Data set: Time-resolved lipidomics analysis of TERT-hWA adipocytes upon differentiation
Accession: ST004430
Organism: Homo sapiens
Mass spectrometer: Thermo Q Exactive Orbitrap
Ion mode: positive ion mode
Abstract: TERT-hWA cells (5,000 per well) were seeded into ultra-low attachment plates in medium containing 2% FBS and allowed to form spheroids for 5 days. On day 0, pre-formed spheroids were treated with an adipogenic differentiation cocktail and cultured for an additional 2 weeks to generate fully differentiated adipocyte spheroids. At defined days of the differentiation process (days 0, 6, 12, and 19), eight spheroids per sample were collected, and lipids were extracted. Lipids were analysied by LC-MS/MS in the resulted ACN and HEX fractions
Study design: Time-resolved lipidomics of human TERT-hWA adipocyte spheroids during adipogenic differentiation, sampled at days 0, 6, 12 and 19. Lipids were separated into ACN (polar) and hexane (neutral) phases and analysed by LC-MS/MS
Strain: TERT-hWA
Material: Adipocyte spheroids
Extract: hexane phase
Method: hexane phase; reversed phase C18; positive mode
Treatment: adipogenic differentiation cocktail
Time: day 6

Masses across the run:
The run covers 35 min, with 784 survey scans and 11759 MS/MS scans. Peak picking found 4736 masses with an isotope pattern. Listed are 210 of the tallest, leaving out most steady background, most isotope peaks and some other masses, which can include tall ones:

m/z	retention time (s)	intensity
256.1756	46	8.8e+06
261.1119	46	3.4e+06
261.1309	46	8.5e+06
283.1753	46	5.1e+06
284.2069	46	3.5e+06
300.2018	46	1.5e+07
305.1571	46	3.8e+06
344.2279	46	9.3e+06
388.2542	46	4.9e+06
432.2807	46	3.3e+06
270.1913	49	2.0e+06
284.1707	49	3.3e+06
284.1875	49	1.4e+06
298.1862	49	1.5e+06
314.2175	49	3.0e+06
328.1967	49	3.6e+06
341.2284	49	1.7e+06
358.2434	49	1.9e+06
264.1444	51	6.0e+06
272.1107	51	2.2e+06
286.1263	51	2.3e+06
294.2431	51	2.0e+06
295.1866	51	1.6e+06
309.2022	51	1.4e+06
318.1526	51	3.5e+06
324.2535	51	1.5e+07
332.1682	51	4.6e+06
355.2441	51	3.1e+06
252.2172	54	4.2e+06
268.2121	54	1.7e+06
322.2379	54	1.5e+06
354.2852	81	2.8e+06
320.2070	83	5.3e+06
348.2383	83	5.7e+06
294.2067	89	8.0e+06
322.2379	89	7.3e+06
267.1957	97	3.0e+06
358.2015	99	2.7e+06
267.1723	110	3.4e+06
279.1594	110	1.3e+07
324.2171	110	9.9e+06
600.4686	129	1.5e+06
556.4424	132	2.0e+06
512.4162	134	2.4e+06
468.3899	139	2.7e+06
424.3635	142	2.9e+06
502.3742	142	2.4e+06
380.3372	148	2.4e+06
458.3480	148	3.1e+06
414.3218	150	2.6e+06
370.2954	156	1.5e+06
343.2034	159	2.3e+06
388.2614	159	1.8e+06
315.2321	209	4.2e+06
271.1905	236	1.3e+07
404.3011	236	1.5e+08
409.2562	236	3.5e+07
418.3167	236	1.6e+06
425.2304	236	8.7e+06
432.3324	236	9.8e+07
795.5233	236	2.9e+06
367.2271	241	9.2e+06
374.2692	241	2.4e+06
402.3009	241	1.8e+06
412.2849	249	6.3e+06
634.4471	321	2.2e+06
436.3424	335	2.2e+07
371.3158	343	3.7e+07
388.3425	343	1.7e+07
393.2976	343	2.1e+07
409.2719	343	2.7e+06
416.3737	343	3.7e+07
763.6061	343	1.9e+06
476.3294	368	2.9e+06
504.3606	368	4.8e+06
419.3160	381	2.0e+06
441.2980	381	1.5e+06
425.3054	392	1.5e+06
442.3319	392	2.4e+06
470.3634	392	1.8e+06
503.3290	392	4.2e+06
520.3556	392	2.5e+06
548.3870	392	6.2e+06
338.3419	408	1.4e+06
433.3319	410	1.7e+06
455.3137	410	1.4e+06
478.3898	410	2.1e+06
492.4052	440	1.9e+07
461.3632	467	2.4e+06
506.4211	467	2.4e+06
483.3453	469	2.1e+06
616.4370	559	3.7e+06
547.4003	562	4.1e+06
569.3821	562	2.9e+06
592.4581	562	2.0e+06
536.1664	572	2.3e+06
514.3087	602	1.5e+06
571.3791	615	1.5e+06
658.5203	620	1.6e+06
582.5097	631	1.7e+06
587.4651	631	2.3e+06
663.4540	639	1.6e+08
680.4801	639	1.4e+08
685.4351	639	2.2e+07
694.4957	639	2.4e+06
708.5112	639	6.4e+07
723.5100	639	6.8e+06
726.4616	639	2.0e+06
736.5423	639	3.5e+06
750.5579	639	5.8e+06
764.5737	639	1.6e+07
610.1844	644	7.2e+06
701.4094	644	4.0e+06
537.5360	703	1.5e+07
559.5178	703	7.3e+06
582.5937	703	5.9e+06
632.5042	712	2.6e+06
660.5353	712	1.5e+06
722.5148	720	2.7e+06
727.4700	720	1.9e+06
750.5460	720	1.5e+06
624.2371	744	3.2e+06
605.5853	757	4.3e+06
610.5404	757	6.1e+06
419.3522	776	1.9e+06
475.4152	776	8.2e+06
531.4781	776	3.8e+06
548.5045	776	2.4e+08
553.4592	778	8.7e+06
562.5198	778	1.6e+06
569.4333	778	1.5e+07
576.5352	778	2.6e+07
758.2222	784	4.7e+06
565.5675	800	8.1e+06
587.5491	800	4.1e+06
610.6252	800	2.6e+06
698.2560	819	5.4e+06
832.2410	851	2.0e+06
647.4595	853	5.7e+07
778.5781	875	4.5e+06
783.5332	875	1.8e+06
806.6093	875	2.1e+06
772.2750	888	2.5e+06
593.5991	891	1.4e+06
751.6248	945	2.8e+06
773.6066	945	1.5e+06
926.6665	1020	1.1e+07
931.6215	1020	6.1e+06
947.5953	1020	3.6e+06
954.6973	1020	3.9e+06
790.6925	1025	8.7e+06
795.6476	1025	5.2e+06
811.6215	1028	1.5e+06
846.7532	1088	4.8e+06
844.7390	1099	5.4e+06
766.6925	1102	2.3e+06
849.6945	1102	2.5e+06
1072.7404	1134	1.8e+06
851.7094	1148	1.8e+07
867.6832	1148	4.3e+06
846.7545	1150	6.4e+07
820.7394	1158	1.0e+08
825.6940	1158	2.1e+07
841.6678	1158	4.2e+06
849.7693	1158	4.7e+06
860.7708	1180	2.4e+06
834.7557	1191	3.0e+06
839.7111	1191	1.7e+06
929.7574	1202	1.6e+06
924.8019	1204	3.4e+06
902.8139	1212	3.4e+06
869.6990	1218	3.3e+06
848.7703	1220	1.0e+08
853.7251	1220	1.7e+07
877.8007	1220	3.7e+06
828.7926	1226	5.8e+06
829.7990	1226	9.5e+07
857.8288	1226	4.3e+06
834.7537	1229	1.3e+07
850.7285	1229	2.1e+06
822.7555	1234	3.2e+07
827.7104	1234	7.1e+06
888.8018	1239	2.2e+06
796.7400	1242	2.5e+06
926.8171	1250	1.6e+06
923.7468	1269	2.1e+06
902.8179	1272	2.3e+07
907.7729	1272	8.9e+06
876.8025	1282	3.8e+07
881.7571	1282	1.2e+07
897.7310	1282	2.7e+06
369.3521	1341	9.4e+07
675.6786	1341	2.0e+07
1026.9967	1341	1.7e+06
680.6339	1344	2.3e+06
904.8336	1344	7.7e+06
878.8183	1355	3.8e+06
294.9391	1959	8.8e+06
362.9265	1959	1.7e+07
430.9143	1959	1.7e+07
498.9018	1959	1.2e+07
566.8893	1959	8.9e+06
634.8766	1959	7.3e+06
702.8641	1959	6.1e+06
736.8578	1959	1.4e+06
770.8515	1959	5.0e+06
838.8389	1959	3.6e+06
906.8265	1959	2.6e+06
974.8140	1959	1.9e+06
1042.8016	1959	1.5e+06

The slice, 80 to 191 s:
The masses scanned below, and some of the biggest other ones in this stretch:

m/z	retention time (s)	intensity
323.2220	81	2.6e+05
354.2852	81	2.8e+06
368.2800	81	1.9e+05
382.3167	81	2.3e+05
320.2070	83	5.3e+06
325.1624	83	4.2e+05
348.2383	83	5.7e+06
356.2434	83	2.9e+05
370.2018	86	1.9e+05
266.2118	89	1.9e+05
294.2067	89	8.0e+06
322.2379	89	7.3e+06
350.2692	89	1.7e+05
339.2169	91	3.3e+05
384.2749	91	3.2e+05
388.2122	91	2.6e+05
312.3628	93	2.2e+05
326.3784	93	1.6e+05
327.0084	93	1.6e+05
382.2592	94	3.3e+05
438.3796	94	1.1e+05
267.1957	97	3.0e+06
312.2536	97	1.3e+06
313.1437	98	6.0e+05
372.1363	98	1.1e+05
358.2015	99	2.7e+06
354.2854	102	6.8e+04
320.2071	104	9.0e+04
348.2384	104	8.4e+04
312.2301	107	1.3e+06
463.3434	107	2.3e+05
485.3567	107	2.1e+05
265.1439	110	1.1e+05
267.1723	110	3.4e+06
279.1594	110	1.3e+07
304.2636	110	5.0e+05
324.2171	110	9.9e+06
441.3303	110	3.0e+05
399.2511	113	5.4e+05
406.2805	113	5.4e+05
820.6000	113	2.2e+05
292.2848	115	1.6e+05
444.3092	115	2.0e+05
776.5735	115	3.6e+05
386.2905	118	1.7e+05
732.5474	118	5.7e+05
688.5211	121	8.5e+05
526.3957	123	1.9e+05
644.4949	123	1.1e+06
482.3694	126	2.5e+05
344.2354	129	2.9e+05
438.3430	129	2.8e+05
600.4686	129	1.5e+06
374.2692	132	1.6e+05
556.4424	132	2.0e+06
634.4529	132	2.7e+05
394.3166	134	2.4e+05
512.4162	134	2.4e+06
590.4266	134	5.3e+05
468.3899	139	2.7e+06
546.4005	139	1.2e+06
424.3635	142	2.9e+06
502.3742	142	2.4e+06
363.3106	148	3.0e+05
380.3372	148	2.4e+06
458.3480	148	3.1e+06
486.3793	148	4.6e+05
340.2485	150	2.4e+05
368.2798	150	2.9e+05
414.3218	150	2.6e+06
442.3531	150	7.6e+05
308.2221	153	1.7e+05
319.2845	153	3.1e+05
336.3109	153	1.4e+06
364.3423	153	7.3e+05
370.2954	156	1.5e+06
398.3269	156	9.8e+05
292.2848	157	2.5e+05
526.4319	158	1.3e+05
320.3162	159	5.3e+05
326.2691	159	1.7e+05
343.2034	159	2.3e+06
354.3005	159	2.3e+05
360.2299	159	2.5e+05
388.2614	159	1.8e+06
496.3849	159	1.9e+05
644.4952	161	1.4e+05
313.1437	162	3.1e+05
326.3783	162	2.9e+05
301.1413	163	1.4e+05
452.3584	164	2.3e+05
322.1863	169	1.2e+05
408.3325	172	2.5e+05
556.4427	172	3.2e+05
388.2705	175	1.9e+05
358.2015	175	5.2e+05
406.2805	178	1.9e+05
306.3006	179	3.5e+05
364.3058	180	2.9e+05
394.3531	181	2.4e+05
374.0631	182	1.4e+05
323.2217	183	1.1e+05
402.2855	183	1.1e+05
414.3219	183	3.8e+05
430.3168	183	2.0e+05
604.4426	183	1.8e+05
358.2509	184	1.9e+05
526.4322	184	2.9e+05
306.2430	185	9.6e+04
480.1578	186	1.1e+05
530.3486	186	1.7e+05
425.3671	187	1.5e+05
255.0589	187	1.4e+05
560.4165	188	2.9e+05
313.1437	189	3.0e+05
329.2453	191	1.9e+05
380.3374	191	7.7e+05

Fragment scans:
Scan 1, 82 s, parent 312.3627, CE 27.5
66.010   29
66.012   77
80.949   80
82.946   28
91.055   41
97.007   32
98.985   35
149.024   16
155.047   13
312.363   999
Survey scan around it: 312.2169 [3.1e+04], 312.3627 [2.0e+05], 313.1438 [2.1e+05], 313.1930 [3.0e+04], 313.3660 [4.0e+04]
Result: By mass alone: 91.055 C7H7+. Possible markers: 91.055 (benzyl or tropylium). No confident formula. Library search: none.

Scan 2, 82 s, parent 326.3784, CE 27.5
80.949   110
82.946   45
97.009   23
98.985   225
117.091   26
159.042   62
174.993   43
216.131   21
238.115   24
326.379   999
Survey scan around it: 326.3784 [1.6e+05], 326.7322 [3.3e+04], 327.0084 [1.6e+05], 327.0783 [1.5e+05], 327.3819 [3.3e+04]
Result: Tentative composition C22H48N+. This spectrum alone may not be enough to confirm it.

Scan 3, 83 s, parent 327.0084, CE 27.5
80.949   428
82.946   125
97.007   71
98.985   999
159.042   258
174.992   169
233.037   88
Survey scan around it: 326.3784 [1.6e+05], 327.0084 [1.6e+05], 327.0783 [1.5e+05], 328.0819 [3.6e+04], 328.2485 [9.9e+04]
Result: Tentative composition C9H19Cl3O4P+. The spectrum may be mixed.

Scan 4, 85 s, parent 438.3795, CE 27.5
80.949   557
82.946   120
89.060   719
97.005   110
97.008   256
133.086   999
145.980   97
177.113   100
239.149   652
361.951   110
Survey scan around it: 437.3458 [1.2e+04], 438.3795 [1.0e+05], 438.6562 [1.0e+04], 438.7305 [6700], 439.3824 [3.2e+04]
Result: C23H52NO6+; most likely C23H48O6 as [M+NH4]+. No structure assigned. Likely class: Organooxygen compounds.
Chance of each structure for C23H48O6 [M+NH4]+:
2-[2-[2-[2-(2-tridecoxyethoxy)ethoxy]ethoxy]ethoxy]ethanol, CCCCCCCCCCCCCOCCOCCOCCOCCOCCO (30%)
CCCCCCCCCCCC(C)OCCOCCOCCOCCOCCO (in silico) (5%)
other (65%)
Fragment ions:
239.149 C10H23O6+

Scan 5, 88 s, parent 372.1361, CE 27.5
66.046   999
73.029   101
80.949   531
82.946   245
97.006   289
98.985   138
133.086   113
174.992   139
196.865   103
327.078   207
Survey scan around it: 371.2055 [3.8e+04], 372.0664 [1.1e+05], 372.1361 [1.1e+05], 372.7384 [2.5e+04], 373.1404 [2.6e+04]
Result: By mass alone: 133.086 C6H13O3+, 73.029 C3H5O2+. No confident formula. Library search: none. The spectrum may be mixed.

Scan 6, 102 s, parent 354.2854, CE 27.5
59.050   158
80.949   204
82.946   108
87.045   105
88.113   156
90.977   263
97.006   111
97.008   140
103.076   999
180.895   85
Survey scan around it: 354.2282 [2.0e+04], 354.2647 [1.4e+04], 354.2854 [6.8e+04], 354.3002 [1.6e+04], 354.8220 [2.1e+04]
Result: Tentatively CCCCOCCOCCOCOCCOCCOCCCC (C17H36O6, [M+NH4]+). The spectrum may be mixed.
Chance of each structure for C17H36O6 [M+NH4]+:
CCCCOCCOCCOCOCCOCCOCCCC (58%)
other (42%)
Fragment ions:
103.076 C5H11O2+
87.045 C4H7O2+
59.050 C3H7O+

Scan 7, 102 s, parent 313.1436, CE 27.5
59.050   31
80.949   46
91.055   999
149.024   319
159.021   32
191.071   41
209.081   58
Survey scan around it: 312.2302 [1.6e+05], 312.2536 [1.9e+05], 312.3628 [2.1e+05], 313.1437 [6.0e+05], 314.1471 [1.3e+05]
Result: The ion is C19H21O4+. Likely class: Benzene and substituted derivatives. May be an in-source fragment.
Fragment ions:
209.081 C11H13O4+
191.071 C11H11O3+
149.024 C8H5O3+
91.055 C7H7+

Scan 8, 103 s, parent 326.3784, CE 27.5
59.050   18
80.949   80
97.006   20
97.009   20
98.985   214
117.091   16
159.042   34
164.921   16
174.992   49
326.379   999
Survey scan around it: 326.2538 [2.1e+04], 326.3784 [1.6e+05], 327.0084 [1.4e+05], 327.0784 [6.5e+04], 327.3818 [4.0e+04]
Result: By mass alone: 117.091 C6H13O2+, 59.050 C3H7O+. No confident formula. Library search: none.

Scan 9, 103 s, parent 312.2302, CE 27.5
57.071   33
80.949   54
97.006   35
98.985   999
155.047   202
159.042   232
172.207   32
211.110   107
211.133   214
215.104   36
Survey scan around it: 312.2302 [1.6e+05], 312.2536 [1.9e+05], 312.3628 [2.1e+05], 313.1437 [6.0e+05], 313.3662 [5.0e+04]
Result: Tentative composition C14H35NO4P+. Likely class: Organic phosphoric acids and derivatives. The spectrum may be mixed.
Fragment ions:
211.110 C8H20O4P+
155.047 C4H12O4P+
98.985 H4O4P+

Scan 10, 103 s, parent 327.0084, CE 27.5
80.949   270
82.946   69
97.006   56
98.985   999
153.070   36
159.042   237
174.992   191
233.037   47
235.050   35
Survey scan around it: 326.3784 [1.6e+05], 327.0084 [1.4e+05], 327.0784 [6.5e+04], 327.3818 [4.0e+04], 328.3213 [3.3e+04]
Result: Tentative composition C9H19Cl3O4P+. The spectrum may be mixed.

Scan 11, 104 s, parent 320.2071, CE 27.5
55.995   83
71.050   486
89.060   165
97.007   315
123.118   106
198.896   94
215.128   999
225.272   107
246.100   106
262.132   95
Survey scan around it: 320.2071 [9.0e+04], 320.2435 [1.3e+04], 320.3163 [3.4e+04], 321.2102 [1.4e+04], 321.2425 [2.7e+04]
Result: [M+NH4]+ of C15H26O6, probably Tributyrin (C4:0), CCCC(=O)OCC(COC(=O)CCC)OC(=O)CCC.
Chance of each structure for C15H26O6 [M+NH4]+:
Tributyrin (C4:0), CCCC(=O)OCC(COC(=O)CCC)OC(=O)CCC (76%)
2,3-bis(2-methylpropanoyloxy)propyl 2-methylpropanoate, CC(C)C(=O)OCC(COC(=O)C(C)C)OC(=O)C(C)C (4%)
other (20%)
Fragment ions:
215.128 C11H19O4+
123.118 C9H15+
89.060 C4H9O2+ (piece *OC(=O)CCC)
71.050 C4H7O+ (piece *C(=O)CCC)

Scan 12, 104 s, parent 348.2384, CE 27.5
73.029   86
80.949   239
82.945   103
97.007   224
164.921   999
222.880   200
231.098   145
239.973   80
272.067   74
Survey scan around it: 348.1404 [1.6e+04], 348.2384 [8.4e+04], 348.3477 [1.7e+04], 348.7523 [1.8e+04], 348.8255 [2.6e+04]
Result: Tentative composition C17H34NO6+. This spectrum alone may not be enough to confirm it. Much of the strong signal is not assigned to this ion.

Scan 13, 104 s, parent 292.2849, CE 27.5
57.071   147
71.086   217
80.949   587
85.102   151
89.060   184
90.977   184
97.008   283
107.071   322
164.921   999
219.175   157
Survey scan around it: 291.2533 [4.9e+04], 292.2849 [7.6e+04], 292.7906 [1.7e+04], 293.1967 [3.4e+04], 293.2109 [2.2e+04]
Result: Tentative composition C16H38NO3+. Much of the strong signal is not assigned to this ion.

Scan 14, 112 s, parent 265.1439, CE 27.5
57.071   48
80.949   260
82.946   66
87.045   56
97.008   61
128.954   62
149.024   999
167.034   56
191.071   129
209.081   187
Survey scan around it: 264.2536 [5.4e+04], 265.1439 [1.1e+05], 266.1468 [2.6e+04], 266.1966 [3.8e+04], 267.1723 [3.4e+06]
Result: C15H21O4+; most likely C15H20O4 as [M+H]+. No structure assigned. Likely class: Benzene and substituted derivatives.
Fragment ions:
209.081 C11H13O4+
191.071 C11H11O3+
167.034 C8H7O4+
149.024 C8H5O3+
87.045 C4H7O2+
57.071 C4H9+

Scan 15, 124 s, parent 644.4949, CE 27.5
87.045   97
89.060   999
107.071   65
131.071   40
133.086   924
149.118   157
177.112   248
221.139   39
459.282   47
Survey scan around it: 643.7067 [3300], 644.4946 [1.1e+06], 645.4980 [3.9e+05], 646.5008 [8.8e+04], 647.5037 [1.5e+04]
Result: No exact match. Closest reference: Polidocanol, CCCCCCCCCCCCOCCOCCOCCOCCOCCOCCOCCOCCOCCO ([M+NH4]+ 600.4681), shifted by +44.0262 (+C2H4O). So [M+NH4]+ of C32H66O11. The scaffold is a hypothesis.
Fragment ions:
459.282 C20H43O11+
221.139 C10H21O5+
177.112 C8H17O4+
133.086 C6H13O3+
131.071 C6H11O3+
107.071 C4H11O3+
89.060 C4H9O2+
87.045 C4H7O2+

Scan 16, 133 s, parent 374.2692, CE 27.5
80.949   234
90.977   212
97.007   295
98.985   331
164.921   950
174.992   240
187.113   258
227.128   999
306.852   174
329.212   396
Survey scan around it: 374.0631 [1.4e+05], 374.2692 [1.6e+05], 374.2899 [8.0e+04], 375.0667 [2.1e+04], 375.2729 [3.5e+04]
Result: Tentative composition C23H36NO3+. This spectrum alone may not be enough to confirm it. Much of the strong signal is not assigned to this ion. The spectrum may be mixed.

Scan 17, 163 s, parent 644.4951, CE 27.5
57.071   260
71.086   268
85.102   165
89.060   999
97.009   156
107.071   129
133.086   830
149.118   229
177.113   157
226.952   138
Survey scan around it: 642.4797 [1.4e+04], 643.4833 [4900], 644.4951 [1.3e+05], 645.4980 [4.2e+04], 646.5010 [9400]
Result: C32H70NO11+; most likely C32H66O11 as [M+NH4]+. No structure assigned. Likely class: Organooxygen compounds.
Chance of each structure for C32H66O11 [M+NH4]+:
CCCCCCCCCCCCOCCOCCOCCOCCOCCOCCOCCOCCOCCOCCO (53%)
other (47%)
Fragment ions:
177.113 C8H17O4+
149.118 C7H17O3+
133.086 C6H13O3+
107.071 C4H11O3+
89.060 C4H9O2+
85.102 C6H13+
71.086 C5H11+
57.071 C4H9+

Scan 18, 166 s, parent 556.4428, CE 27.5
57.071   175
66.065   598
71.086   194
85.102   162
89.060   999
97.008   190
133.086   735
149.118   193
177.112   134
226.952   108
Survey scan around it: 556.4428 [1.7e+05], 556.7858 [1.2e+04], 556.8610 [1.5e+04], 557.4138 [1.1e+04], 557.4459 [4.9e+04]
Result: C28H62NO9+; most likely C28H58O9 as [M+NH4]+. No structure assigned. Likely class: Organooxygen compounds.
Chance of each structure for C28H58O9 [M+NH4]+:
Octaethylene glycol monododecyl ether, CCCCCCCCCCCCOCCOCCOCCOCCOCCOCCOCCOCCO (46%)
CCCCCCOCCOCCOCCOCCOCCOCCOCCOCCOCCCCCC (12%)
other (42%)
Fragment ions:
177.112 C8H17O4+
149.118 C7H17O3+
133.086 C6H13O3+
89.060 C4H9O2+
85.102 C6H13+
71.086 C5H11+
57.071 C4H9+

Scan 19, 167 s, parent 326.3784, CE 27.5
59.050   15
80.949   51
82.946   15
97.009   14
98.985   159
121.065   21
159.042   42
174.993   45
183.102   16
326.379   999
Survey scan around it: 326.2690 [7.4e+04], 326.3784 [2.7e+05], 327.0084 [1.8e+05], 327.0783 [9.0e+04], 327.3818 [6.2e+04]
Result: Tentative composition C22H48N+. This spectrum alone may not be enough to confirm it.

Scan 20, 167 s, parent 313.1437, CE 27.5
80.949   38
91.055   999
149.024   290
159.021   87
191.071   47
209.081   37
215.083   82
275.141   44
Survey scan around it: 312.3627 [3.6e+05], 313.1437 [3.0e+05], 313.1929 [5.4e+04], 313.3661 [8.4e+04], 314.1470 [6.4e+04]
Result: Likely Benzyl butyl phthalate, CCCCOC(=O)c1ccccc1C(=O)OCc1ccccc1 or a close isomer (C19H20O4, [M+H]+). Likely class: Benzene and substituted derivatives.
Fragment ions:
191.071 C11H11O3+
149.024 C8H5O3+
91.055 C7H7+

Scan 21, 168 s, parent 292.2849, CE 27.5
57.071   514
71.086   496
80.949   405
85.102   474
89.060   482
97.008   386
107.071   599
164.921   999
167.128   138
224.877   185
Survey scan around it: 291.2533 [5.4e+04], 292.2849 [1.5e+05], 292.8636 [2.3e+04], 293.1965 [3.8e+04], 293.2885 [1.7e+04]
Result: C16H38NO3+; most likely C16H34O3 as [M+NH4]+. No structure assigned.

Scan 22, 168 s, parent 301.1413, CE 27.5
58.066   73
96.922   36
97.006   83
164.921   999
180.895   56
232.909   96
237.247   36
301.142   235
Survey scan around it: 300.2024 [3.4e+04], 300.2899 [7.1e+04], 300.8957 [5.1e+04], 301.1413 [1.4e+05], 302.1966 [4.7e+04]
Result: The ion is C16H22NaO4+. This ion alone may not settle the call. Much of the strong signal is not assigned to this ion.

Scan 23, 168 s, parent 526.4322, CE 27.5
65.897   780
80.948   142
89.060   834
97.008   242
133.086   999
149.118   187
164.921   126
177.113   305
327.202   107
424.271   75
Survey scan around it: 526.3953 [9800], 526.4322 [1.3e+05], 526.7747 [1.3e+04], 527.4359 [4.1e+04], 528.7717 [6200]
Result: C27H60NO8+; most likely C27H56O8 as [M+NH4]+. No structure assigned. Likely class: Organooxygen compounds. This scan alone may not settle the call.
Chance of each structure for C27H56O8 [M+NH4]+:
CCCCCCCCCCCCCOCCOCCOCCOCCOCCOCCOCCO (43%)
other (57%)
Fragment ions:
327.202 C14H31O8+
149.118 C7H17O3+

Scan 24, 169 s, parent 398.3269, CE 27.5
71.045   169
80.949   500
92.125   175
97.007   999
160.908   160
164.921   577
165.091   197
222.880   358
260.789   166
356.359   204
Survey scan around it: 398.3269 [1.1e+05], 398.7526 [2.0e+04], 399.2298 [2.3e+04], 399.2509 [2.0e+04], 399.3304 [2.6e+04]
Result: The ion is C23H44NO4+. This scan alone may not settle the call. Much of the strong signal is not assigned to this ion.

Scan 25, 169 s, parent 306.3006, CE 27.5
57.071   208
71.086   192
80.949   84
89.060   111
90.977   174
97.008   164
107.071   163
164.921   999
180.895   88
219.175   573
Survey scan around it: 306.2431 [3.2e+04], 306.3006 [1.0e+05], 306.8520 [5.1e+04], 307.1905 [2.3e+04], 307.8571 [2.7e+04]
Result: C17H40NO3+; most likely C17H36O3 as [M+NH4]+. No structure assigned. Much of the strong signal is not assigned to this ion.

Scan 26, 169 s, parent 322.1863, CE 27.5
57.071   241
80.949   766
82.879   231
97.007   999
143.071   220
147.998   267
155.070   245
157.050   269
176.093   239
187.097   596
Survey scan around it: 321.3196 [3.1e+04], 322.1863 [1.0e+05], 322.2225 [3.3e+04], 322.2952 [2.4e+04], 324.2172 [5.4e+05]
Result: By mass alone: 143.071 C7H11O3+, 57.071 C4H9+. No confident formula. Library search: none.

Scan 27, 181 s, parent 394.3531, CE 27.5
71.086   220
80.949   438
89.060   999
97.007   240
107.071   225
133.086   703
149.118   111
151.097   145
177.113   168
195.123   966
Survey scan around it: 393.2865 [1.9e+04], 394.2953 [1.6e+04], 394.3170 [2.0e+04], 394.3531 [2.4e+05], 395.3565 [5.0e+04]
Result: C21H48NO5+; most likely C21H44O5 as [M+NH4]+. No structure assigned. Likely class: Organooxygen compounds.
Chance of each structure for C21H44O5 [M+NH4]+:
2-[2-[2-(2-tridecoxyethoxy)ethoxy]ethoxy]ethanol, CCCCCCCCCCCCCOCCOCCOCCOCCO (23%)
CCCCCCCCCCCC(C)OCCOCCOCCOCCO (in silico) (4%)
other (73%)
Fragment ions:
195.123 C8H19O5+
151.097 C6H15O4+
149.118 C7H17O3+
107.071 C4H11O3+
71.086 C5H11+

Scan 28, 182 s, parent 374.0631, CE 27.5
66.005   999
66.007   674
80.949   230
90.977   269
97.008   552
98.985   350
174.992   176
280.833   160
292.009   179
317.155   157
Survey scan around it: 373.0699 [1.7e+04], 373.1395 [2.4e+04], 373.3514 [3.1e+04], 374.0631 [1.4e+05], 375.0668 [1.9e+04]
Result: Likely inorganic or metal-containing ion. This scan alone may not settle the call.

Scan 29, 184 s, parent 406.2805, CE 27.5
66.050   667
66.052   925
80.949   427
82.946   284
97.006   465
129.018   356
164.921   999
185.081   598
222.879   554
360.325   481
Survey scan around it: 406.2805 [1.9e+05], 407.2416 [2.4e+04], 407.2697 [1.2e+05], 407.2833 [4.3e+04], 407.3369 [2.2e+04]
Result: Tentative composition C20H40NO7+. This spectrum alone may not be enough to confirm it. Much of the strong signal is not assigned to this ion.

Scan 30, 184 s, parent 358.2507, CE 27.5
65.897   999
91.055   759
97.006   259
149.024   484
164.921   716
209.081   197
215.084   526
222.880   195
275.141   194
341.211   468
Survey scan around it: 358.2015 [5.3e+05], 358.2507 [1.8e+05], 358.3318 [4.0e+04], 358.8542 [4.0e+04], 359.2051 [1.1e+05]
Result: By mass alone: 149.024 C8H5O3+, 91.055 C7H7+. Possible markers: 149.024 (phthalate), 91.055 (benzyl or tropylium). No confident formula. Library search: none. The spectrum may be mixed.

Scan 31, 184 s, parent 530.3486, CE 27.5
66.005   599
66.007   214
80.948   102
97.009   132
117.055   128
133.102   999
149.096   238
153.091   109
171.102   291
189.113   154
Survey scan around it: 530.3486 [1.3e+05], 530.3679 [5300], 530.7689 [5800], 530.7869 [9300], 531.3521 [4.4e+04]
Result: Tentative composition C31H48NO6+.
Fragment ions:
189.113 C9H17O4+
171.102 C9H15O3+
153.091 C9H13O2+
149.096 C10H13O+
133.102 C10H13+
117.055 C5H9O3+

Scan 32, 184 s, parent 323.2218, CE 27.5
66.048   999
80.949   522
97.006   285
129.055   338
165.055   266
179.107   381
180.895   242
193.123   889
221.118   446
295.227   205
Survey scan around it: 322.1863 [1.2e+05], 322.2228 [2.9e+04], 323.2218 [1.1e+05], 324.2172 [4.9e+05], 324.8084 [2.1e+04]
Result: Mass differences fit CO to 295.227. By mass alone: 129.055 C6H9O3+. No confident formula. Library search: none.

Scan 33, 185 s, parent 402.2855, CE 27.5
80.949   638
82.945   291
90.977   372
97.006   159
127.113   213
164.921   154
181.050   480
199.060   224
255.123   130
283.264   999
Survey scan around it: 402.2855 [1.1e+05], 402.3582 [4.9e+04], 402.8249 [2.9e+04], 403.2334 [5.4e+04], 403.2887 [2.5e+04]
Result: Tentative composition C21H40NO6+.
Fragment ions:
283.264 C18H35O2+
199.060 C9H11O5+
181.050 C9H9O4+
127.113 C8H15O+

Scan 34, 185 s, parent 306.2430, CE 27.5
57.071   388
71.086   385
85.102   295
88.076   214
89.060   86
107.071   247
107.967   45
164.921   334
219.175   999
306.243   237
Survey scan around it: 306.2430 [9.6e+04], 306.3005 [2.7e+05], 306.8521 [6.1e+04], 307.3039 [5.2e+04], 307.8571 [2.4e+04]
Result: Tentative composition C19H32NO2+. The spectrum may be mixed.
Fragment ions:
306.243 precursor
219.175 C15H23O+
88.076 C4H10NO+
85.102 C6H13+
71.086 C5H11+
57.071 C4H9+

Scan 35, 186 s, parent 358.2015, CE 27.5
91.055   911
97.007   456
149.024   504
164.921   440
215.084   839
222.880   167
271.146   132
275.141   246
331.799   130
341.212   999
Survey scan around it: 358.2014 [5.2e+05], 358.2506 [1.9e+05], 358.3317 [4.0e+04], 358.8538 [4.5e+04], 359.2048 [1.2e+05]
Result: Tentative composition C21H28NO4+. This spectrum alone may not be enough to confirm it. Much of the strong signal is not assigned to this ion.

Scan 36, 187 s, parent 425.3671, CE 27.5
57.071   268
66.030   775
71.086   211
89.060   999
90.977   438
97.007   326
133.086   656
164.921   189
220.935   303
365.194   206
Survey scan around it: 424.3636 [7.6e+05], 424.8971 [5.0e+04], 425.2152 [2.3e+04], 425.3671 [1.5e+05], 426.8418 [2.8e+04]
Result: The ion is C22H50NO6+. The selected precursor is its M+1 isotope peak.

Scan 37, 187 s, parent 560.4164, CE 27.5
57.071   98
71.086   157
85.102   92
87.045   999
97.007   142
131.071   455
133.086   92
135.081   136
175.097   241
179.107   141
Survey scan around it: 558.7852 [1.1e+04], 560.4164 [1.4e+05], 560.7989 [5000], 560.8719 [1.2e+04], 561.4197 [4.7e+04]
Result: Tentative composition C30H58NO8+.
Fragment ions:
179.107 C11H15O2+
175.097 C8H15O4+
135.081 C9H11O+
131.071 C6H11O3+
87.045 C4H7O2+
85.102 C6H13+
71.086 C5H11+
57.071 C4H9+

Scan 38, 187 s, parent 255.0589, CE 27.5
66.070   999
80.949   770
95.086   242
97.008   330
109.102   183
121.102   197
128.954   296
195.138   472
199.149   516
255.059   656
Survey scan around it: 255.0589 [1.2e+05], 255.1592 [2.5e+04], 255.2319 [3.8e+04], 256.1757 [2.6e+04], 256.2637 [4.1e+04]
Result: No confident formula. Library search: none. The spectrum may be mixed.

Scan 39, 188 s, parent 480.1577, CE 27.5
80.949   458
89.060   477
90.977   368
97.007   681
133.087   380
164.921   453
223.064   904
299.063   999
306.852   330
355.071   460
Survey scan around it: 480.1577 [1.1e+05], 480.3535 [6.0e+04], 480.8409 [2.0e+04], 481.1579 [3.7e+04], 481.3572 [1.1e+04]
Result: By mass alone: 133.087 C6H13O3+, 89.060 C4H9O2+. Possible markers: 133.087 (polyethylene glycol unit), 89.060 (polyethylene glycol unit). No confident formula. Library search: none.

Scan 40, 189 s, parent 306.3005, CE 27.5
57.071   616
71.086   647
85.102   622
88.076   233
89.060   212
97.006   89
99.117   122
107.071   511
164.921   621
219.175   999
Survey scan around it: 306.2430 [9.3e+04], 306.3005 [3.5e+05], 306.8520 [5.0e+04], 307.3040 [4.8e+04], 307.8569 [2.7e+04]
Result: Tentative composition C17H40NO3+.
Fragment ions:
107.071 C4H11O3+
99.117 C7H15+
85.102 C6H13+
71.086 C5H11+
57.071 C4H9+

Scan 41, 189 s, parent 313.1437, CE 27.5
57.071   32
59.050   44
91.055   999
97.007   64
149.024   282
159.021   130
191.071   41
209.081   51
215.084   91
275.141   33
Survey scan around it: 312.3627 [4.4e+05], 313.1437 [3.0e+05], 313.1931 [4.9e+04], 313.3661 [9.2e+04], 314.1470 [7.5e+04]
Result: Likely Benzyl butyl phthalate, CCCCOC(=O)c1ccccc1C(=O)OCc1ccccc1 or a close isomer (C19H20O4, [M+H]+). Likely class: Benzene and substituted derivatives.
Fragment ions:
209.081 C11H13O4+
191.071 C11H11O3+
149.024 C8H5O3+
91.055 C7H7+
59.050 C3H7O+

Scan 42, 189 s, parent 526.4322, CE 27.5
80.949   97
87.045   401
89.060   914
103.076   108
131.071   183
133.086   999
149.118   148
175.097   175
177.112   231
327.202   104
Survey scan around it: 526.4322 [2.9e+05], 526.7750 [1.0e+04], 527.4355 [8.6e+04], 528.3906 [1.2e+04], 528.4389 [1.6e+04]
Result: Tentatively CCCCCCCCCCCCCOCCOCCOCCOCCOCCOCCOCCO or a related isomer (C27H56O8, [M+NH4]+). Likely class: Organooxygen compounds.
Fragment ions:
327.202 C14H31O8+
175.097 C8H15O4+
149.118 C7H17O3+
131.071 C6H11O3+
103.076 C5H11O2+
87.045 C4H7O2+

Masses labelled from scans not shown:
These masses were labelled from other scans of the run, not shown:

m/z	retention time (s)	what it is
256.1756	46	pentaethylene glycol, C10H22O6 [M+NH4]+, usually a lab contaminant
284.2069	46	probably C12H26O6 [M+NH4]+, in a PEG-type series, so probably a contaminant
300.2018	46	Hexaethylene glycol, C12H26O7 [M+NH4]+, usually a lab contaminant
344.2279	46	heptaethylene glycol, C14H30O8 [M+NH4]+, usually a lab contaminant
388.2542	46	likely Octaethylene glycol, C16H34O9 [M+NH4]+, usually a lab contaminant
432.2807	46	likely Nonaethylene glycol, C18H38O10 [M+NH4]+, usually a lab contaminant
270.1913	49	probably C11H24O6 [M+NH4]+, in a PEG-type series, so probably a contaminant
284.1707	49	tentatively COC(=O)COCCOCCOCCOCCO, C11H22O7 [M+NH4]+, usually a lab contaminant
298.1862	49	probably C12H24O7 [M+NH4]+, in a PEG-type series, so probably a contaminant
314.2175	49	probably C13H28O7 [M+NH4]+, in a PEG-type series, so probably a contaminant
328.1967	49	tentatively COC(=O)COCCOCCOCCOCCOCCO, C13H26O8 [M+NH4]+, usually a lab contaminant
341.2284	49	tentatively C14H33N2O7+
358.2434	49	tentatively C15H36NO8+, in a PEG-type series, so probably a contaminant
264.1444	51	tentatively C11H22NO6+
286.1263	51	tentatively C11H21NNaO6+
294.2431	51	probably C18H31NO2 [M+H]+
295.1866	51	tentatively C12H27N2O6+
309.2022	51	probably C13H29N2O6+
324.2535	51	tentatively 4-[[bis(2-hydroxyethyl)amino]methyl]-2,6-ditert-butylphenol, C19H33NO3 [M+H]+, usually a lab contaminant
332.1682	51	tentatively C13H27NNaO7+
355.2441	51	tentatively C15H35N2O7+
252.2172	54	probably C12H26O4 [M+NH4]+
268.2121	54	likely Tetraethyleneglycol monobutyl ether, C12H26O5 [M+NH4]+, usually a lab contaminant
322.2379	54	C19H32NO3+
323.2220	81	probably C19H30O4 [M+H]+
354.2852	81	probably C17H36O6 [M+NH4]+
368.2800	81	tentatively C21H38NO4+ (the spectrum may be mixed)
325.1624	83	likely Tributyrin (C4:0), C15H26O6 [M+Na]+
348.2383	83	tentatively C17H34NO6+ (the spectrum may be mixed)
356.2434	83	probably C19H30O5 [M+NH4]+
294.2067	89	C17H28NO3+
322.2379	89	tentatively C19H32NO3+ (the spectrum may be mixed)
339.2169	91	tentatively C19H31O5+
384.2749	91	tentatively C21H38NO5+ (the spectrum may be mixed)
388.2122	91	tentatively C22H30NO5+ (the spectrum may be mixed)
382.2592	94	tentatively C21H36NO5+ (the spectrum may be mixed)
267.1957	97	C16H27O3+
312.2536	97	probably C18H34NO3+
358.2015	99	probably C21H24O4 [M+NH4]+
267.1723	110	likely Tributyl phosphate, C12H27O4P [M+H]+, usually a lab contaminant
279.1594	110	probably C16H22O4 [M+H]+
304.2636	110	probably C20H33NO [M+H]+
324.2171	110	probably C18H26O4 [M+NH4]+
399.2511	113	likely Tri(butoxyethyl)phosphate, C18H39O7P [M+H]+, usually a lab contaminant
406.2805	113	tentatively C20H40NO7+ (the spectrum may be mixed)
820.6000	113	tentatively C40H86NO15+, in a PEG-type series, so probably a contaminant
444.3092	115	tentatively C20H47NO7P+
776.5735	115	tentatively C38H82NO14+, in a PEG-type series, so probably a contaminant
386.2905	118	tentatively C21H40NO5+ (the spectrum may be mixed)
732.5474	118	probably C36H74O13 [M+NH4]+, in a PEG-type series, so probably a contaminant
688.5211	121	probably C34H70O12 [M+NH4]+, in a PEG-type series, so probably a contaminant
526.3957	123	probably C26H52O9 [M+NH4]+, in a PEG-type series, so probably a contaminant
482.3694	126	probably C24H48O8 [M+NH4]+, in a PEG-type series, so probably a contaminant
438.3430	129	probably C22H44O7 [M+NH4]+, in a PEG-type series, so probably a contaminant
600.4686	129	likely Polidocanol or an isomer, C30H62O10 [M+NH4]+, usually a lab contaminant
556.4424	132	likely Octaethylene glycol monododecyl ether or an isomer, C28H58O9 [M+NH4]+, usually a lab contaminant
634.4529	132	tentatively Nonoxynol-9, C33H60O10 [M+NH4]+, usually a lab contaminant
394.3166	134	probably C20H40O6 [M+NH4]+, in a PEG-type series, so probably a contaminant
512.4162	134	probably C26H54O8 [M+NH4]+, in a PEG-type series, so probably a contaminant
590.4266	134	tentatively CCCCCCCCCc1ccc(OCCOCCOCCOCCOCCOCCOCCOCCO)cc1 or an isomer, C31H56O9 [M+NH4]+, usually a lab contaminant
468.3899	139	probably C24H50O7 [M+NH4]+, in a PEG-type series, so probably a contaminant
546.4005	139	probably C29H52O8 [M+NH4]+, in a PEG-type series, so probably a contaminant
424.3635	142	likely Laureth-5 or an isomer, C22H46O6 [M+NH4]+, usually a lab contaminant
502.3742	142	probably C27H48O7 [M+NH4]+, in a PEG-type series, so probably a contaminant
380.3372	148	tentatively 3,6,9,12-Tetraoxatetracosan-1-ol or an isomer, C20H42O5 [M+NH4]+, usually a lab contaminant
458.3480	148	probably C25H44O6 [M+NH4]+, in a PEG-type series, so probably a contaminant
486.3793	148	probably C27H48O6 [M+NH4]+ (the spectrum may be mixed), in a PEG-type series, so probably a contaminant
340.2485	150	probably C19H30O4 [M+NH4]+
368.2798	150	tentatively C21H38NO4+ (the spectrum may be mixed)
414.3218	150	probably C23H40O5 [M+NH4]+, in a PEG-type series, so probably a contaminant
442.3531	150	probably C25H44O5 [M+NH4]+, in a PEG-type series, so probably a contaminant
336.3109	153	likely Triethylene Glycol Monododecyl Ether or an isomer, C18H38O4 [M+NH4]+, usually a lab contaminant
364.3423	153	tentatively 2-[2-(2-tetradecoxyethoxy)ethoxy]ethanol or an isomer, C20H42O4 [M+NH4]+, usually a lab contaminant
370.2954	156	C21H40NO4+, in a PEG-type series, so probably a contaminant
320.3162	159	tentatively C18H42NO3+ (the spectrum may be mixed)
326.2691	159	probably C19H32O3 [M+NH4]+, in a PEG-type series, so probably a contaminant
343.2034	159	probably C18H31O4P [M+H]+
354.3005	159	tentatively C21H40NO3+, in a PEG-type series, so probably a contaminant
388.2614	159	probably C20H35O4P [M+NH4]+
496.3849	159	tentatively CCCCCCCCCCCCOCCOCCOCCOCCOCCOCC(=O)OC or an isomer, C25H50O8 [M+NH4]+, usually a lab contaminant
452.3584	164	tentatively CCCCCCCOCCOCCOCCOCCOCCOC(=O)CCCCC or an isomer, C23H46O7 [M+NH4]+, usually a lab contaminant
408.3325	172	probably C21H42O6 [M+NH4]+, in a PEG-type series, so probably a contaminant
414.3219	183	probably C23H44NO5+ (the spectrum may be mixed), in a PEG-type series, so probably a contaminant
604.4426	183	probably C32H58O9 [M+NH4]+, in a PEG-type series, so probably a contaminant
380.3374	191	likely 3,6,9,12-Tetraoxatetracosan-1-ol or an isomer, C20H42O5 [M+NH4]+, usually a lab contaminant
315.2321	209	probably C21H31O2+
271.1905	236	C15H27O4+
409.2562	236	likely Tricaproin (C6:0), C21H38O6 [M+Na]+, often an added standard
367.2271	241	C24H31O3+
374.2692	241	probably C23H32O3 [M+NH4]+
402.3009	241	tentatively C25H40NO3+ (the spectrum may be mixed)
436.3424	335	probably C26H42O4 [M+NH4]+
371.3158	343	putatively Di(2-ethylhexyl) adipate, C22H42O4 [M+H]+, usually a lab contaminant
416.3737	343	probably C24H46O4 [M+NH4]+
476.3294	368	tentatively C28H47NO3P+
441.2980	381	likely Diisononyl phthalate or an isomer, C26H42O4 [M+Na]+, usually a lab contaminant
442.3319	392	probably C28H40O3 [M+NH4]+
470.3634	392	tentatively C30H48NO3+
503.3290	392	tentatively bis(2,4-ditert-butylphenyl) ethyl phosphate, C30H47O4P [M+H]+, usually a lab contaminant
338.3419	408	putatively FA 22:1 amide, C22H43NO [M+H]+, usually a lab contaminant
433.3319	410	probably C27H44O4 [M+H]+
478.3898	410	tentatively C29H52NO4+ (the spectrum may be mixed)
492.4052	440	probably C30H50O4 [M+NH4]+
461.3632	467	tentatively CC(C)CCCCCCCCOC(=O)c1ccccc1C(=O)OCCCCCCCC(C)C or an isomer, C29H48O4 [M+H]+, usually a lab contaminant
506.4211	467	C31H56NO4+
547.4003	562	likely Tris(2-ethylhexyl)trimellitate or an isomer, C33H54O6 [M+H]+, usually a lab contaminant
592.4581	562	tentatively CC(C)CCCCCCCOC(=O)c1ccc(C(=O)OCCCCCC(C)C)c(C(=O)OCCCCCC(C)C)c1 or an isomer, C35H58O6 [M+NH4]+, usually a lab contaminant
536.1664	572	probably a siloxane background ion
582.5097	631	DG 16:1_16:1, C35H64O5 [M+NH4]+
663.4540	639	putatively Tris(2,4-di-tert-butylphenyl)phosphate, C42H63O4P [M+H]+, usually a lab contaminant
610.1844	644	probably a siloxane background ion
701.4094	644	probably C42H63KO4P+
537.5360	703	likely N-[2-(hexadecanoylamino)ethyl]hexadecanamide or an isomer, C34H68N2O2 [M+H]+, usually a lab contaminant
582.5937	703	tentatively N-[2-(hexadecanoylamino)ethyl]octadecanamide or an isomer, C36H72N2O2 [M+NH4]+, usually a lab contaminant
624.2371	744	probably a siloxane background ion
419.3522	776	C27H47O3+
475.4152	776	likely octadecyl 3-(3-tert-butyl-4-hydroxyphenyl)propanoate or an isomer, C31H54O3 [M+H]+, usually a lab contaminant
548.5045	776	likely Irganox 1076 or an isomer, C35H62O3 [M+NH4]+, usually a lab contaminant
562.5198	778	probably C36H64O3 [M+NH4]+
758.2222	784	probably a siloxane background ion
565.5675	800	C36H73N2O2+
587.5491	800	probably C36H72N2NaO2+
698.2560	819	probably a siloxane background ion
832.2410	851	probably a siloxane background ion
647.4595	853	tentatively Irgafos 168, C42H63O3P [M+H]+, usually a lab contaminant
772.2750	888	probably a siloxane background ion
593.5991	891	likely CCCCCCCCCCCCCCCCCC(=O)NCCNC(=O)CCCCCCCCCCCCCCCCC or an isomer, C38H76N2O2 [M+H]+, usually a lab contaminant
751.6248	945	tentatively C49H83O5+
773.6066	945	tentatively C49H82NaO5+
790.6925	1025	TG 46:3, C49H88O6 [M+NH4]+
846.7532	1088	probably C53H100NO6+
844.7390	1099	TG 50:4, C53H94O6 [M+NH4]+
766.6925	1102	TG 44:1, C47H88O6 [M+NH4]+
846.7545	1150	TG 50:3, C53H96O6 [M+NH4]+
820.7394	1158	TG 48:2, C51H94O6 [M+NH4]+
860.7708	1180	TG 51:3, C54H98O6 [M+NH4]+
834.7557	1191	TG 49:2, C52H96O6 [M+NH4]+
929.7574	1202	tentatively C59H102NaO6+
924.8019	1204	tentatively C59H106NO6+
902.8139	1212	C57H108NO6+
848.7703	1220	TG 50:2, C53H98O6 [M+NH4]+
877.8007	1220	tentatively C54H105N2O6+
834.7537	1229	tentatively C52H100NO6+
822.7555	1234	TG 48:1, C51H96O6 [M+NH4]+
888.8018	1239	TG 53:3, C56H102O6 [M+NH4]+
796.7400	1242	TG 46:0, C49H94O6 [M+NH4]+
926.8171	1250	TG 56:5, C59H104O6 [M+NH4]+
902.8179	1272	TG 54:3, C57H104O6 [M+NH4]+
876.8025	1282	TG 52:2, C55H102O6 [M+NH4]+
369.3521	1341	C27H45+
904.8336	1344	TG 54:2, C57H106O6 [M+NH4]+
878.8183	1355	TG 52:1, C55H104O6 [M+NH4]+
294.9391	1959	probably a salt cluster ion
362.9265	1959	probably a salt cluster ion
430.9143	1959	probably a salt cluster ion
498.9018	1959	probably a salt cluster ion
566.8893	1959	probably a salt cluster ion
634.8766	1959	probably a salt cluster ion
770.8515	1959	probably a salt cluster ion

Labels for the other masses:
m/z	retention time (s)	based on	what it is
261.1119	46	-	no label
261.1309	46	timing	probably [M+Na]+ of the molecule that gives 256.1756 (pentaethylene glycol), usually a lab contaminant
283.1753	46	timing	probably [M+H]+ of the molecule that gives 300.2018 (Hexaethylene glycol), usually a lab contaminant
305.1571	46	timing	probably [M+Na]+ of the molecule that gives 300.2018 (Hexaethylene glycol), usually a lab contaminant
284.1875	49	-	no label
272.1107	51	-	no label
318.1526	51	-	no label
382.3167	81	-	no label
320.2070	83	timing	probably [M+NH4]+ of the molecule that gives 325.1624 (likely Tributyrin (C4:0))
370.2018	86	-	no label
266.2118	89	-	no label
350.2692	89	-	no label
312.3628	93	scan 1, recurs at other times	no label (perhaps background, or a peak's tail)
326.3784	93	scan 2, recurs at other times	tentatively C22H48N+ (perhaps background, or a peak's tail)
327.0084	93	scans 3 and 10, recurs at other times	tentatively C9H19Cl3O4P+ (the spectrum may be mixed) (perhaps background, or a peak's tail)
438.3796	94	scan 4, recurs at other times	probably C23H48O6 [M+NH4]+ (perhaps background, or a peak's tail)
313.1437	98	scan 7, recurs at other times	C19H21O4+ (perhaps background, or a peak's tail)
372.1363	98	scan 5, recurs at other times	no label (perhaps background, or a peak's tail)
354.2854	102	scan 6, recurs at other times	tentatively CCCCOCCOCCOCOCCOCCOCCCC, C17H36O6 [M+NH4]+ (the spectrum may be mixed), usually a lab contaminant (perhaps background, or a peak's tail)
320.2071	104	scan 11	likely Tributyrin (C4:0), C15H26O6 [M+NH4]+
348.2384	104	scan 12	tentatively C17H34NO6+ (the spectrum may be mixed)
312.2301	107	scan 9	tentatively C14H35NO4P+ (the spectrum may be mixed)
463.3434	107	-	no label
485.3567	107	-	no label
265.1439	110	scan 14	probably C15H20O4 [M+H]+
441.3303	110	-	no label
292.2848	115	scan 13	tentatively C16H38NO3+ (the spectrum may be mixed)
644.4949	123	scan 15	probably C32H66O11 [M+NH4]+, in a PEG-type series, so probably a contaminant
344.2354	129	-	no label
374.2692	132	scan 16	tentatively C23H36NO3+ (the spectrum may be mixed)
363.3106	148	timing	probably [M+H]+ of the molecule that gives 380.3372 (tentatively 3,6,9,12-Tetraoxatetracosan-1-ol or an isomer), usually a lab contaminant
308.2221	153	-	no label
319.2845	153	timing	probably [M+H]+ of the molecule that gives 336.3109 (likely Triethylene Glycol Monododecyl Ether or an isomer), usually a lab contaminant
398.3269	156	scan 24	probably C23H44NO4+ (the spectrum may be mixed), in a PEG-type series, so probably a contaminant
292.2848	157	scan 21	probably C16H34O3 [M+NH4]+
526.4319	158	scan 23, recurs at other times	probably C27H56O8 [M+NH4]+ (perhaps background, or a peak's tail)
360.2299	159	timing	probably [M+NH4]+ of the molecule that gives 343.2034 (C18H31O4P)
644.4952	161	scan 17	probably C32H66O11 [M+NH4]+, in a PEG-type series, so probably a contaminant
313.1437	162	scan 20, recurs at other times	likely Benzyl butyl phthalate or an isomer, C19H20O4 [M+H]+, usually a lab contaminant (perhaps background, or a peak's tail)
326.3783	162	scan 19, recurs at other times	tentatively C22H48N+ (perhaps background, or a peak's tail)
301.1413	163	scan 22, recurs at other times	probably C16H22NaO4+ (the spectrum may be mixed) (perhaps background, or a peak's tail)
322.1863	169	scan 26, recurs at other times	no label (perhaps background, or a peak's tail)
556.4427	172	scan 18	probably C28H58O9 [M+NH4]+, in a PEG-type series, so probably a contaminant
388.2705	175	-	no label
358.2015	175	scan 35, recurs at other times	tentatively C21H28NO4+ (the spectrum may be mixed) (perhaps background, or a peak's tail)
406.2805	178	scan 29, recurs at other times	tentatively C20H40NO7+ (the spectrum may be mixed) (perhaps background, or a peak's tail)
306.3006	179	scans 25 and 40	probably C17H36O3 [M+NH4]+ (the spectrum may be mixed)
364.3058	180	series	probably an ethoxylated polymer, in a series 44.026 Da apart in neutral mass
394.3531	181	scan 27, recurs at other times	probably C21H44O5 [M+NH4]+ (perhaps background, or a peak's tail)
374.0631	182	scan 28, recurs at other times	probably an inorganic or metal-containing ion (perhaps background, or a peak's tail)
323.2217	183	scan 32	no label
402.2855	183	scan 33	tentatively C21H40NO6+
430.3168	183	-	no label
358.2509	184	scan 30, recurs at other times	no label (perhaps background, or a peak's tail)
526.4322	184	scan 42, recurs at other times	tentatively CCCCCCCCCCCCCOCCOCCOCCOCCOCCOCCOCCO or an isomer, C27H56O8 [M+NH4]+, usually a lab contaminant (perhaps background, or a peak's tail)
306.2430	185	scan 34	tentatively C19H32NO2+ (the spectrum may be mixed)
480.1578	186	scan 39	no label
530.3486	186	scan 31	tentatively C31H48NO6+
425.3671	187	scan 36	perhaps an isotope peak of C22H50NO6+
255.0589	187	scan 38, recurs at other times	no label (perhaps background, or a peak's tail)
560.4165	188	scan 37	tentatively C30H58NO8+, in a PEG-type series, so probably a contaminant
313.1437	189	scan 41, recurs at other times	likely Benzyl butyl phthalate or an isomer, C19H20O4 [M+H]+, usually a lab contaminant (perhaps background, or a peak's tail)
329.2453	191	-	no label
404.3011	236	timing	probably [M+NH4]+ of the molecule that gives 409.2562 (likely Tricaproin (C6:0)), often an added standard
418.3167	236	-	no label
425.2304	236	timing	probably [M+K]+ of the molecule that gives 409.2562 (likely Tricaproin (C6:0)), often an added standard
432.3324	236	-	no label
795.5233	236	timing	probably [2M+Na]+ of the molecule that gives 409.2562 (likely Tricaproin (C6:0)), often an added standard
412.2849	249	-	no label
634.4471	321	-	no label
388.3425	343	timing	probably [M+NH4]+ of the molecule that gives 371.3158 (putatively Di(2-ethylhexyl) adipate), usually a lab contaminant
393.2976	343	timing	probably [M+Na]+ of the molecule that gives 371.3158 (putatively Di(2-ethylhexyl) adipate), usually a lab contaminant
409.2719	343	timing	probably [M+K]+ of the molecule that gives 371.3158 (putatively Di(2-ethylhexyl) adipate), usually a lab contaminant
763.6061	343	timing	probably [2M+Na]+ of the molecule that gives 371.3158 (putatively Di(2-ethylhexyl) adipate), usually a lab contaminant
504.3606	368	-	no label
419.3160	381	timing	probably [M+H]+ of the molecule that gives 441.2980 (likely Diisononyl phthalate or an isomer), usually a lab contaminant
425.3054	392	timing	probably [M+H]+ of the molecule that gives 442.3319 (C28H40O3)
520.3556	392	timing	probably [M+NH4]+ of the molecule that gives 503.3290 (tentatively bis(2,4-ditert-butylphenyl) ethyl phosphate), usually a lab contaminant
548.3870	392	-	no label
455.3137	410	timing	probably [M+Na]+ of the molecule that gives 433.3319 (C27H44O4)
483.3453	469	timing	probably [M+Na]+ of the molecule that gives 461.3632 (C29H48O4), usually a lab contaminant
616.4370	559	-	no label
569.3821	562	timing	probably [M+Na]+ of the molecule that gives 547.4003 (likely Tris(2-ethylhexyl)trimellitate or an isomer), usually a lab contaminant
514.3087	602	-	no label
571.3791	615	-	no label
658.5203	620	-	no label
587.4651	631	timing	probably [M+Na]+ of the molecule that gives 582.5097 (DG 16:1_16:1)
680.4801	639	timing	probably [M+NH4]+ of the molecule that gives 663.4540 (putatively Tris(2,4-di-tert-butylphenyl)phosphate), usually a lab contaminant
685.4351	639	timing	probably [M+Na]+ of the molecule that gives 663.4540 (putatively Tris(2,4-di-tert-butylphenyl)phosphate), usually a lab contaminant
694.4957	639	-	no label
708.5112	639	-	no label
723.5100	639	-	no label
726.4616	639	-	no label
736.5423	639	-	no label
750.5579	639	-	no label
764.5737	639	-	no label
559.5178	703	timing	probably [M+Na]+ of the molecule that gives 537.5360 (likely N-[2-(hexadecanoylamino)ethyl]hexadecanamide or an isomer), usually a lab contaminant
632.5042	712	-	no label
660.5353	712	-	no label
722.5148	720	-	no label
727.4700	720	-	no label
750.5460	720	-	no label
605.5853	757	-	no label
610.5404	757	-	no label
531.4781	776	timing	probably [M+H]+ of the molecule that gives 548.5045 (likely Irganox 1076 or an isomer), usually a lab contaminant
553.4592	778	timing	probably [M+Na]+ of the molecule that gives 548.5045 (likely Irganox 1076 or an isomer), usually a lab contaminant
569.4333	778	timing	probably [M+K]+ of the molecule that gives 548.5045 (likely Irganox 1076 or an isomer), usually a lab contaminant
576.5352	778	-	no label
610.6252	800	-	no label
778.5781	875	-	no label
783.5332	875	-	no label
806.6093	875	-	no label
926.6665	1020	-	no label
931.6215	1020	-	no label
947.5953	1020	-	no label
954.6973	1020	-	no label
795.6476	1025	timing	probably [M+Na]+ of the molecule that gives 790.6925 (TG 46:3)
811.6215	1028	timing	probably [M+K]+ of the molecule that gives 790.6925 (TG 46:3)
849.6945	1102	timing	probably [M+Na]+ of the molecule that gives 844.7390 (TG 50:4)
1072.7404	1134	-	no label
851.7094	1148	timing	probably [M+Na]+ of the molecule that gives 846.7545 (TG 50:3)
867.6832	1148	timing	probably [M+K]+ of the molecule that gives 846.7545 (TG 50:3)
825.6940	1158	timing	probably [M+Na]+ of the molecule that gives 820.7394 (TG 48:2)
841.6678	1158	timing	probably [M+K]+ of the molecule that gives 820.7394 (TG 48:2)
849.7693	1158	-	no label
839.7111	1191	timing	probably [M+Na]+ of the molecule that gives 834.7557 (TG 49:2)
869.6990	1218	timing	probably [M+K]+ of the molecule that gives 848.7703 (TG 50:2)
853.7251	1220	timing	probably [M+Na]+ of the molecule that gives 848.7703 (TG 50:2)
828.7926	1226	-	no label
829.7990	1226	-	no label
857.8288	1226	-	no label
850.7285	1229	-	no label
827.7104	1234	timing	probably [M+Na]+ of the molecule that gives 822.7555 (TG 48:1)
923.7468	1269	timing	probably [M+K]+ of the molecule that gives 902.8179 (TG 54:3)
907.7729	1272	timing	probably [M+Na]+ of the molecule that gives 902.8179 (TG 54:3)
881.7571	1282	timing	probably [M+Na]+ of the molecule that gives 876.8025 (TG 52:2)
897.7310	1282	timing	probably [M+K]+ of the molecule that gives 876.8025 (TG 52:2)
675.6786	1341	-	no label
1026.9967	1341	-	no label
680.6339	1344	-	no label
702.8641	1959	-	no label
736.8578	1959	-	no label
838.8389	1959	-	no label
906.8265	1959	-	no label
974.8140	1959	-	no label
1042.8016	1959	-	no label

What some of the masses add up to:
- At 46 s, 3 masses probably come from one molecule, Hexaethylene glycol (C12H26O7), usually a lab contaminant: 300.2018 [M+NH4]+, 283.1753 [M+H]+ and 305.1571 [M+Na]+.
- At 46 s, 2 masses probably come from one molecule, pentaethylene glycol (C10H22O6), usually a lab contaminant: 256.1756 [M+NH4]+ and 261.1309 [M+Na]+.
- At 83 s, 2 masses probably come from one molecule, likely Tributyrin (C4:0) (C15H26O6): 325.1624 [M+Na]+ and 320.2070 [M+NH4]+.
- At 148 s, 2 masses probably come from one molecule, tentatively 3,6,9,12-Tetraoxatetracosan-1-ol or an isomer (C20H42O5), usually a lab contaminant: 380.3372 [M+NH4]+ and 363.3106 [M+H]+.
- At 153 s, 2 masses probably come from one molecule, likely Triethylene Glycol Monododecyl Ether or an isomer (C18H38O4), usually a lab contaminant: 336.3109 [M+NH4]+ and 319.2845 [M+H]+.
- At 159 s, 2 masses probably come from one molecule, C18H31O4P: 343.2034 [M+H]+ and 360.2299 [M+NH4]+.
- At 236 s, 4 masses probably come from one molecule, likely Tricaproin (C6:0) (C21H38O6), often an added standard: 409.2562 [M+Na]+, 404.3011 [M+NH4]+, 425.2304 [M+K]+ and 795.5233 [2M+Na]+.
- At 343 s, 5 masses probably come from one molecule, putatively Di(2-ethylhexyl) adipate (C22H42O4), usually a lab contaminant: 371.3158 [M+H]+, 393.2976 [M+Na]+, 388.3425 [M+NH4]+, 409.2719 [M+K]+ and 763.6061 [2M+Na]+.
- At 381 s, 2 masses probably come from one molecule, likely Diisononyl phthalate or an isomer (C26H42O4), usually a lab contaminant: 441.2980 [M+Na]+ and 419.3160 [M+H]+.
- At 392 s, 2 masses probably come from one molecule, tentatively bis(2,4-ditert-butylphenyl) ethyl phosphate (C30H47O4P), usually a lab contaminant: 503.3290 [M+H]+ and 520.3556 [M+NH4]+.
- At 392 s, 2 masses probably come from one molecule, C28H40O3: 442.3319 [M+NH4]+ and 425.3054 [M+H]+.
- At 410 s, 2 masses probably come from one molecule, C27H44O4: 433.3319 [M+H]+ and 455.3137 [M+Na]+.
- At 467 s, 2 masses probably come from one molecule, tentatively CC(C)CCCCCCCCOC(=O)c1ccccc1C(=O)OCCCCCCCC(C)C or an isomer (C29H48O4), usually a lab contaminant: 461.3632 [M+H]+ and 483.3453 [M+Na]+.
- At 562 s, 2 masses probably come from one molecule, likely Tris(2-ethylhexyl)trimellitate or an isomer (C33H54O6), usually a lab contaminant: 547.4003 [M+H]+ and 569.3821 [M+Na]+.
- At 631 s, 2 masses probably come from one molecule, DG 16:1_16:1 (C35H64O5): 582.5097 [M+NH4]+ and 587.4651 [M+Na]+.
- At 639 s, 3 masses probably come from one molecule, putatively Tris(2,4-di-tert-butylphenyl)phosphate (C42H63O4P), usually a lab contaminant: 663.4540 [M+H]+, 685.4351 [M+Na]+ and 680.4801 [M+NH4]+.
- At 703 s, 2 masses probably come from one molecule, likely N-[2-(hexadecanoylamino)ethyl]hexadecanamide or an isomer (C34H68N2O2), usually a lab contaminant: 537.5360 [M+H]+ and 559.5178 [M+Na]+.
- At 776 s, 4 masses probably come from one molecule, likely Irganox 1076 or an isomer (C35H62O3), usually a lab contaminant: 548.5045 [M+NH4]+, 531.4781 [M+H]+, 553.4592 [M+Na]+ and 569.4333 [M+K]+.
- At 1025 s, 3 masses probably come from one molecule, TG 46:3 (C49H88O6): 790.6925 [M+NH4]+, 795.6476 [M+Na]+ and 811.6215 [M+K]+.
- At 1099 s, 2 masses probably come from one molecule, TG 50:4 (C53H94O6): 844.7390 [M+NH4]+ and 849.6945 [M+Na]+.
- At 1150 s, 3 masses probably come from one molecule, TG 50:3 (C53H96O6): 846.7545 [M+NH4]+, 851.7094 [M+Na]+ and 867.6832 [M+K]+.
- At 1158 s, 3 masses probably come from one molecule, TG 48:2 (C51H94O6): 820.7394 [M+NH4]+, 825.6940 [M+Na]+ and 841.6678 [M+K]+.
- At 1191 s, 2 masses probably come from one molecule, TG 49:2 (C52H96O6): 834.7557 [M+NH4]+ and 839.7111 [M+Na]+.
- At 1220 s, 3 masses probably come from one molecule, TG 50:2 (C53H98O6): 848.7703 [M+NH4]+, 853.7251 [M+Na]+ and 869.6990 [M+K]+.
- At 1234 s, 2 masses probably come from one molecule, TG 48:1 (C51H96O6): 822.7555 [M+NH4]+ and 827.7104 [M+Na]+.
- At 1272 s, 3 masses probably come from one molecule, TG 54:3 (C57H104O6): 902.8179 [M+NH4]+, 907.7729 [M+Na]+ and 923.7468 [M+K]+.
- At 1282 s, 3 masses probably come from one molecule, TG 52:2 (C55H102O6): 876.8025 [M+NH4]+, 881.7571 [M+Na]+ and 897.7310 [M+K]+.